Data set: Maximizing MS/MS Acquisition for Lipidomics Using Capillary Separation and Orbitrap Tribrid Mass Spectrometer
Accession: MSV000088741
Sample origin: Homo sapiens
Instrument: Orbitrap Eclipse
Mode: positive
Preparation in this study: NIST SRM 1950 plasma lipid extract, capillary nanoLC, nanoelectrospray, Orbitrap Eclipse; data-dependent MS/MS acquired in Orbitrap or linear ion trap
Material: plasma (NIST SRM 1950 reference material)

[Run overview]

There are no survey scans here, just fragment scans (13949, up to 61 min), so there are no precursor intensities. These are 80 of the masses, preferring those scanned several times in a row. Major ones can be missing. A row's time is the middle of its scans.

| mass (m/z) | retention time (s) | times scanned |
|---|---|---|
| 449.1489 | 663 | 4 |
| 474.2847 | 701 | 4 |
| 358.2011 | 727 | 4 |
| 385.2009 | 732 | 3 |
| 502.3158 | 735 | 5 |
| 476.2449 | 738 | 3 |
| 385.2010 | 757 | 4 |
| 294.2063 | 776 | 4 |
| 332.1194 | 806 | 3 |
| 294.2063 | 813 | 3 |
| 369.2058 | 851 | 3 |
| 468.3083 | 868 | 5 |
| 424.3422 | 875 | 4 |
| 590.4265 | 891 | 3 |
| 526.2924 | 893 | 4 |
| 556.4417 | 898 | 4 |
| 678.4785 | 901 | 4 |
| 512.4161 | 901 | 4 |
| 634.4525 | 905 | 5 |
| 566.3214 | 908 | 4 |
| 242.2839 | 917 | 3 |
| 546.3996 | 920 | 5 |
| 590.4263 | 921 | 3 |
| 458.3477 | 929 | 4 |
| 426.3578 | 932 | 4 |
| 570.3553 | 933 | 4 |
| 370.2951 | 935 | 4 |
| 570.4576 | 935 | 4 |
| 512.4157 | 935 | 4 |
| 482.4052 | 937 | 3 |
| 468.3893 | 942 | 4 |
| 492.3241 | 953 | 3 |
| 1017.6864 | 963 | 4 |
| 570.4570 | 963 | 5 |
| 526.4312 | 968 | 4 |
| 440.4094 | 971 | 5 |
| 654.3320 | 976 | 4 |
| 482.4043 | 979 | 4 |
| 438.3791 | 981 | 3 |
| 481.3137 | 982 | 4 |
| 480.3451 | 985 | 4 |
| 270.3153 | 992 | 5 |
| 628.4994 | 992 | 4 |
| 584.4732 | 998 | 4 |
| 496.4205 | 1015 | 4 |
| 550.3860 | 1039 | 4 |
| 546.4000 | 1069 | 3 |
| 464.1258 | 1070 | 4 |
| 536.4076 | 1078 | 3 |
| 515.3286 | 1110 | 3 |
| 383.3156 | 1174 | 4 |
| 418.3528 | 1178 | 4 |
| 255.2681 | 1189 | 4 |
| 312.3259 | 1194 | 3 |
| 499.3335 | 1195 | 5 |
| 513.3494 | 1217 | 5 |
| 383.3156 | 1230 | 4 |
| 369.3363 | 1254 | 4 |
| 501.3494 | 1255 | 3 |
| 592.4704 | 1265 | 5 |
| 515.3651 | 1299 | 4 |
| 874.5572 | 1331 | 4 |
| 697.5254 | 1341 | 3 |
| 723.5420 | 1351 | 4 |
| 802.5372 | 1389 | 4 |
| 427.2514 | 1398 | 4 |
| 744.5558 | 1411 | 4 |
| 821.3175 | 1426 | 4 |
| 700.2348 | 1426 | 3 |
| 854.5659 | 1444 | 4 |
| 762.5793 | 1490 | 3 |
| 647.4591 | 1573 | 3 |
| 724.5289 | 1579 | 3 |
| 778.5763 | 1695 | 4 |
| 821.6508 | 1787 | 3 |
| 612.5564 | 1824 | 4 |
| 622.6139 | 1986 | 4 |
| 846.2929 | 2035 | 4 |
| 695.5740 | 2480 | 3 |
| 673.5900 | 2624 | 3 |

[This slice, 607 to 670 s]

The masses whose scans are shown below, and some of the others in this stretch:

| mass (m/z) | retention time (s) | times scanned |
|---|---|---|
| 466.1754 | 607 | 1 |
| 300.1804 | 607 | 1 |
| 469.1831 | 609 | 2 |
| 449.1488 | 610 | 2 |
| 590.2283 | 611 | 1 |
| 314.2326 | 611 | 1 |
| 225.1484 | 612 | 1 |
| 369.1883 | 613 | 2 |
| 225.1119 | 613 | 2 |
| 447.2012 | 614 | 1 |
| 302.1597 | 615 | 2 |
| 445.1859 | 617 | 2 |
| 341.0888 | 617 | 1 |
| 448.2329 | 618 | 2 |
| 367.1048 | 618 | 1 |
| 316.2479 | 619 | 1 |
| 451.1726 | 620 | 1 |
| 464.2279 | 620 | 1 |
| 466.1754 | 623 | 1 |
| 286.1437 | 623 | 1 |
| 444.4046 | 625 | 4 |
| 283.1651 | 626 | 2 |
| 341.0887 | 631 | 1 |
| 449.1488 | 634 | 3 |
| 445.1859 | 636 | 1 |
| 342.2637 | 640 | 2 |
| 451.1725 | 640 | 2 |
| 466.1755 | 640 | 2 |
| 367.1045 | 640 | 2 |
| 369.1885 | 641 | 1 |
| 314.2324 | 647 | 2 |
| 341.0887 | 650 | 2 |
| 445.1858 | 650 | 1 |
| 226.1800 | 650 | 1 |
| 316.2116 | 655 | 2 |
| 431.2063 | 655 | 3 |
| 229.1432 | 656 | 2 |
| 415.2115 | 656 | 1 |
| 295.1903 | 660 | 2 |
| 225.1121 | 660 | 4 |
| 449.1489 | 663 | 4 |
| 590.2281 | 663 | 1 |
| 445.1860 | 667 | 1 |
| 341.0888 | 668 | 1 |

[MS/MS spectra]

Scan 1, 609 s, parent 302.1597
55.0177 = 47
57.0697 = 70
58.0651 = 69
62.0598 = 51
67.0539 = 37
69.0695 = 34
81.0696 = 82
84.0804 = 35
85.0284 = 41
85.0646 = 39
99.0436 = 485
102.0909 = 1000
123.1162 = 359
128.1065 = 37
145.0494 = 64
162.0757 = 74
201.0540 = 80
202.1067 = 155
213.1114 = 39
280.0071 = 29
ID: Composition C14H24NO6+; not identified further.
Peaks:
55.0177 C3H3O+
57.0697 C4H9+
58.0651 C3H8N+
62.0598 C2H8NO+
81.0696 C6H9+
85.0284 C4H5O2+
99.0436 C5H7O2+
102.0909 C5H12NO+
123.1162 C9H15+
145.0494 C6H9O4+
162.0757 C6H12NO4+
202.1067 C9H16NO4+

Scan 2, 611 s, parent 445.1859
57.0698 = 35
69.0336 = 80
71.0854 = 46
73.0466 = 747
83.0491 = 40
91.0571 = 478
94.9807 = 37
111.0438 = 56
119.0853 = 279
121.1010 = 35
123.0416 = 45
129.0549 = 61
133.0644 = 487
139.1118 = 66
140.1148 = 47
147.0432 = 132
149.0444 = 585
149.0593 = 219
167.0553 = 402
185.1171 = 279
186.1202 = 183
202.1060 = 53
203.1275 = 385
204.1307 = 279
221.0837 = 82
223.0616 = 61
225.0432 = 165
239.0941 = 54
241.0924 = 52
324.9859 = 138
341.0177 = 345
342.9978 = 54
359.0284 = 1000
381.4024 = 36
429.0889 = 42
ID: Likely siloxane background ion.

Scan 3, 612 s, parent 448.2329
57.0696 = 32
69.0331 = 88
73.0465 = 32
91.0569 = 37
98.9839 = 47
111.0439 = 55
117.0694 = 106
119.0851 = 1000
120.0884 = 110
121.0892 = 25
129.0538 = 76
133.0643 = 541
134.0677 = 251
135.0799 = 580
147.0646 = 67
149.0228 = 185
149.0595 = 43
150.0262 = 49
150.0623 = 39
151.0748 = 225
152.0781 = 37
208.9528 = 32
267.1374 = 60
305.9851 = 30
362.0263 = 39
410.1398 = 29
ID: Best ion formula, uncertain: C24H34NO7+.
Peaks:
69.0331 C4H5O+
111.0439 C6H7O2+
117.0694 C9H9+
119.0851 C9H11+
129.0538 C6H9O3+
133.0643 C9H9O+
135.0799 C9H11O+
147.0646 C6H11O4+
149.0228 C8H5O3+
149.0595 C9H9O2+
151.0748 C9H11O2+
267.1374 C18H19O2+

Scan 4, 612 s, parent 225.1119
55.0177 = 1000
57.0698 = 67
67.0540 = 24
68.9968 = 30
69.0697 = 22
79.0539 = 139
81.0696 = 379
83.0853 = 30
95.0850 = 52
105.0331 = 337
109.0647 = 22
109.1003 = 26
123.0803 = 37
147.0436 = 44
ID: Likely formula C12H16O4 ([M+H]+, ion C12H17O4+).
Structure candidates for C12H16O4 [M+H]+, most likely first:
(2-prop-2-enoyloxycyclohexyl) prop-2-enoate, C=CC(=O)OC1CCCCC1OC(=O)C=C 0.08
(4-prop-2-enoyloxycyclohexyl) prop-2-enoate, C=CC(=O)OC1CCC(OC(=O)C=C)CC1 0.08
(3-prop-2-enoyloxycyclohexyl) prop-2-enoate, C=CC(=O)OC1CCCC(OC(=O)C=C)C1 0.03
other 0.81
Peaks:
55.0177 C3H3O+
57.0698 C4H9+
79.0539 C6H7+
81.0696 C6H9+
95.0850 C7H11+
105.0331 C7H5O+
147.0436 C9H7O2+

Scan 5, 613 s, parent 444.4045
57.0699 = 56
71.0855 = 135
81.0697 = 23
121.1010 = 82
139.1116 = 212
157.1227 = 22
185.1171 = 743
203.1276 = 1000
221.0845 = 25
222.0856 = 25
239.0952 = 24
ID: Likely formula C26H50O4 ([M+NH4]+, ion C26H54NO4+). Class: Fatty Acyls.
Structure candidates for C26H50O4 [M+NH4]+, most likely first:
bis (2ethylhexyl) sebacate, CCCCC(CC)COC(=O)CCCCCCCCC(=O)OCC(CC)CCCC 0.22
Dioctyl sebacate, CCCCCCCCOC(=O)CCCCCCCCC(=O)OCCCCCCCC 0.08
other 0.70
Peaks:
57.0699 C4H9+
71.0855 C5H11+
121.1010 C9H13+
139.1116 C9H15O+
185.1171 C10H17O3+
203.1276 C10H19O4+

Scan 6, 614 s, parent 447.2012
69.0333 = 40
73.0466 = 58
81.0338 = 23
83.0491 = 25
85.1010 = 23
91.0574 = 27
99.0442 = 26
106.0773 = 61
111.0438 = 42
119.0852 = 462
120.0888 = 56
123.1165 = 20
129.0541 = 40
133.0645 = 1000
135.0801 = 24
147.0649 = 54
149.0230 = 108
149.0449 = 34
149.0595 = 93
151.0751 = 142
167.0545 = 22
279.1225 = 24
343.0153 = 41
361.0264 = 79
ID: Likely formula C24H30O8 ([M+H]+, ion C24H31O8+).
Structure candidates for C24H30O8 [M+H]+, most likely first:
COc1ccc(C2OC3COC(c4ccc(C)c(C)c4)OC3C(C(O)CO)O2)cc1OC 0.11
COc1ccc(C2OCC3OC(c4ccc(C)c(C)c4)OC(C(O)CO)C3O2)cc1OC 0.09
other 0.80
Peaks:
111.0438 C6H7O2+
119.0852 C9H11+
133.0645 C9H9O+
147.0649 C6H11O4+
149.0230 C8H5O3+
149.0595 C9H9O2+
151.0751 C9H11O2+

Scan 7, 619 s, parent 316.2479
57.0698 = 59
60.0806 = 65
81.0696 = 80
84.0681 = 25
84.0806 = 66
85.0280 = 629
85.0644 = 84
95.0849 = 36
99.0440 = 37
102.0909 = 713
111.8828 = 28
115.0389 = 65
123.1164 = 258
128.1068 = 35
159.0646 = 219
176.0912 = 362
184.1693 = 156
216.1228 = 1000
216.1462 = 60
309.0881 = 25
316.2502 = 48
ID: Composition C17H34NO4+; not identified further. Class: Fatty Acyls.
Peaks:
57.0698 C4H9+
60.0806 C3H10N+
81.0696 C6H9+
84.0806 C5H10N+
85.0280 C4H5O2+
85.0644 C5H9O+
102.0909 C5H12NO+
115.0389 C5H7O3+
123.1164 C9H15+
159.0646 C7H11O4+
176.0912 C7H14NO4+
184.1693 C11H22NO+
216.1228 C10H18NO4+
316.2502 C17H34NO4+ (precursor)

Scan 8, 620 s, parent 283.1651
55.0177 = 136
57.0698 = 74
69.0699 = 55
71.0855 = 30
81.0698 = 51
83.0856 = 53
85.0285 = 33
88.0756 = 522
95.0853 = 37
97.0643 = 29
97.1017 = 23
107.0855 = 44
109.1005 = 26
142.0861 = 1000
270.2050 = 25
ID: Best ion formula, uncertain: C14H23N2O4+.
Peaks:
55.0177 C3H3O+
57.0698 C4H9+
69.0699 C5H9+
81.0698 C6H9+
83.0856 C6H11+
88.0756 C4H10NO+
107.0855 C8H11+
142.0861 C7H12NO2+

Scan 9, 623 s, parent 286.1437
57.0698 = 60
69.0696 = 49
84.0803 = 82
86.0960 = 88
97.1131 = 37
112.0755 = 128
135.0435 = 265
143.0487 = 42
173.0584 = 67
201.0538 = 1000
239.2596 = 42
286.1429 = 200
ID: C17H19NO3, seen as [M+H]+. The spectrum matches Piperine, O=C(C=CC=Cc1ccc2c(c1)OCO2)N1CCCCC1 (MSI level 2).
Peaks:
69.0696 C5H9+
84.0803 C5H10N+ tetrahydropyridinium (piperidine type)
86.0960 C5H12N+ (*N1CCCCC1)
112.0755 C6H10NO+ (*C(=O)N1CCCCC1)
135.0435 C8H7O2+
143.0487 C10H7O+
173.0584 C11H9O2+ (*C=CC=Cc1ccc2c(c1)OCO2)
201.0538 C12H9O3+ (*C(=O)C=CC=Cc1ccc2c(c1)OCO2)
286.1429 C17H20NO3+ (precursor)

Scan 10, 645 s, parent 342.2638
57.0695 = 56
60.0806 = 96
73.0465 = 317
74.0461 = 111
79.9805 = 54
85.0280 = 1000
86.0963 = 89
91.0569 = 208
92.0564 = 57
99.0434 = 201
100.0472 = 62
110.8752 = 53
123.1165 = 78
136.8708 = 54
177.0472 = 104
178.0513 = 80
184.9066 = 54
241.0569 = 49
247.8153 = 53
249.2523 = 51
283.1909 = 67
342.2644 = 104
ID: CAR 12:1, C19H35NO4, [M+H]+; acylcarnitine by its class-specific fragments. Double-bond position and branching are not determined.
Peaks:
57.0695 C4H9+
60.0806 C3H10N+
85.0280 C4H5O2+
86.0963 C5H12N+
99.0434 C5H7O2+
123.1165 C9H15+
342.2644 C19H36NO4+ (precursor)

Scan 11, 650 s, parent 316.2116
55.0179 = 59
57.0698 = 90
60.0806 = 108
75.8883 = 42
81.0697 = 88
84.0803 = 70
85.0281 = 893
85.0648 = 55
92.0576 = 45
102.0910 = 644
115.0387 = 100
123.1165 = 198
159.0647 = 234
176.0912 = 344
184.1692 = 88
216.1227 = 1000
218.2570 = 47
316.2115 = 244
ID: Level 3: CAR 9:1;O | C16H29NO5 | [M+H]+.
Peaks:
55.0179 C3H3O+
57.0698 C4H9+
60.0806 C3H10N+
81.0697 C6H9+
84.0803 C5H10N+
85.0281 C4H5O2+
85.0648 C5H9O+
102.0910 C5H12NO+
115.0387 C5H7O3+
123.1165 C9H15+
159.0647 C7H11O4+
176.0912 C7H14NO4+
184.1692 C11H22NO+
216.1227 C10H18NO4+
316.2115 C16H30NO5+ (precursor)

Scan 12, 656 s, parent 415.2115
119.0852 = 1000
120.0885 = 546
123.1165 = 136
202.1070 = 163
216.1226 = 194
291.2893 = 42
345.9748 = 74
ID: Best ion formula, uncertain: C24H31O6+.
Structure candidates for C24H32O7 [M+H-H2O]+, most likely first:
Schizandrin, COc1cc2c(c(OC)c1OC)-c1c(cc(OC)c(OC)c1OC)CC(C)(O)C(C)C2 0.23
other 0.77
Peaks:
119.0852 C9H11+
123.1165 C9H15+

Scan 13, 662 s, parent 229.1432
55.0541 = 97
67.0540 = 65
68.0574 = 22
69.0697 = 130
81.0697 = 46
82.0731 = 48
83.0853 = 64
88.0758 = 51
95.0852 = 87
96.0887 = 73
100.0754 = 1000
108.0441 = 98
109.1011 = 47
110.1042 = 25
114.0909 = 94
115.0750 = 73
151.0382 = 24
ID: Best ion formula, uncertain: C12H21O4+. Another ion of the same compound would help confirm this. Some main peaks are unassigned, so the spectrum may be mixed.

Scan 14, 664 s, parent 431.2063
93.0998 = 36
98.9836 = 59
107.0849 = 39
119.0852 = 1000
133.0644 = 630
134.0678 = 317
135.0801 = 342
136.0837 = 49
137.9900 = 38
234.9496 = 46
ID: Best ion formula, uncertain: C24H31O7+.
Peaks:
119.0852 C9H11+
133.0644 C9H9O+
135.0801 C9H11O+

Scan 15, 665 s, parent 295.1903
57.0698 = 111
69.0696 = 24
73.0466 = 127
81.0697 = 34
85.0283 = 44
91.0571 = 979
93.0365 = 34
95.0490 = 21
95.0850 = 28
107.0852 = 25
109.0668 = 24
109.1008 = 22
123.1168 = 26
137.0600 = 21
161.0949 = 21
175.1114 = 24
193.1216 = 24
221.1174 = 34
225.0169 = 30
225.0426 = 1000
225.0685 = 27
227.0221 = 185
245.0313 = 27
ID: Likely siloxane background ion.

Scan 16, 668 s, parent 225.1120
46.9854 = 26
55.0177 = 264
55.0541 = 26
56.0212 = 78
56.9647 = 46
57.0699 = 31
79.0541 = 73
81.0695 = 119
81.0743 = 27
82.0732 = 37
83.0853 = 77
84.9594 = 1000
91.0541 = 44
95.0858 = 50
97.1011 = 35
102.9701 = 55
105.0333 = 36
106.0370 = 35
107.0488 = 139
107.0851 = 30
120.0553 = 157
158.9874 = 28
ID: Composition C12H17O4+; not identified further. This scan alone may not settle the call. Some main peaks are unassigned, so the spectrum may be mixed.

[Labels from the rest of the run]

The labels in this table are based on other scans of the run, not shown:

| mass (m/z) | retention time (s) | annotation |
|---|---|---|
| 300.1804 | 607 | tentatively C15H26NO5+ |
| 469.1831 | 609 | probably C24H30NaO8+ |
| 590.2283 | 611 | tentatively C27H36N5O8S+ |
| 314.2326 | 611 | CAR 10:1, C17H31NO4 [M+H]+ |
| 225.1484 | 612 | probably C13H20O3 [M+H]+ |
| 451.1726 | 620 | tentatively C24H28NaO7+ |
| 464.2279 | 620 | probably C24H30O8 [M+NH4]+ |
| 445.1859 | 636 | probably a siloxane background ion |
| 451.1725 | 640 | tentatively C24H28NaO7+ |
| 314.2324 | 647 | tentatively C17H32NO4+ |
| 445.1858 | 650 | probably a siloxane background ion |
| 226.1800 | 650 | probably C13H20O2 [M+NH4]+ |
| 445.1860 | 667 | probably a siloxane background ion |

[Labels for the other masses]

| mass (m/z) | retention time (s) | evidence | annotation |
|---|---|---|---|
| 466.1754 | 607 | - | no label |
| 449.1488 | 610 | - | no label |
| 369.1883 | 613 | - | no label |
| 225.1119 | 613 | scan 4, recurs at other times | probably C12H16O4 [M+H]+ (perhaps background, or a peak's tail) |
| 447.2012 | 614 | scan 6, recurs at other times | probably C24H30O8 [M+H]+ (perhaps background, or a peak's tail) |
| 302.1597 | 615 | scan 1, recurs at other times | C14H24NO6+ (perhaps background, or a peak's tail) |
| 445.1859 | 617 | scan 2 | probably a siloxane background ion |
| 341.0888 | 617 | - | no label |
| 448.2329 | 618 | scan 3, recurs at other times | tentatively C24H34NO7+ (perhaps background, or a peak's tail) |
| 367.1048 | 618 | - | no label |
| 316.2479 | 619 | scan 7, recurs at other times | C17H34NO4+ (perhaps background, or a peak's tail) |
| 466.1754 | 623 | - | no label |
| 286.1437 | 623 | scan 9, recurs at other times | putatively Piperine, C17H19NO3 [M+H]+ (perhaps background, or a peak's tail) |
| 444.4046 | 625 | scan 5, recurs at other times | probably C26H50O4 [M+NH4]+ (perhaps background, or a peak's tail) |
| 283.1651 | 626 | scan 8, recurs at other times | tentatively C14H23N2O4+ (perhaps background, or a peak's tail) |
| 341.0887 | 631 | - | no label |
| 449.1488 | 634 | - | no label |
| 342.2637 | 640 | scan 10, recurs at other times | CAR 12:1, C19H35NO4 [M+H]+ (perhaps background, or a peak's tail) |
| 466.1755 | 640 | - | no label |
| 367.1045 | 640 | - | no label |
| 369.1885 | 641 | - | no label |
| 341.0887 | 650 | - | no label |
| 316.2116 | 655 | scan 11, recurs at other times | CAR 9:1;O, C16H29NO5 [M+H]+ (perhaps background, or a peak's tail) |
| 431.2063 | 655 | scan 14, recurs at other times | tentatively C24H31O7+ (perhaps background, or a peak's tail) |
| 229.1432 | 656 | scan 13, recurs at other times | tentatively C12H21O4+ (the spectrum may be mixed) (perhaps background, or a peak's tail) |
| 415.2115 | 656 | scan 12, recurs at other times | tentatively C24H31O6+ (perhaps background, or a peak's tail) |
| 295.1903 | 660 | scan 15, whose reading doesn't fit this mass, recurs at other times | no label (perhaps background, or a peak's tail) |
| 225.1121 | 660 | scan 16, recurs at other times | probably C12H17O4+ (the spectrum may be mixed) (perhaps background, or a peak's tail) |
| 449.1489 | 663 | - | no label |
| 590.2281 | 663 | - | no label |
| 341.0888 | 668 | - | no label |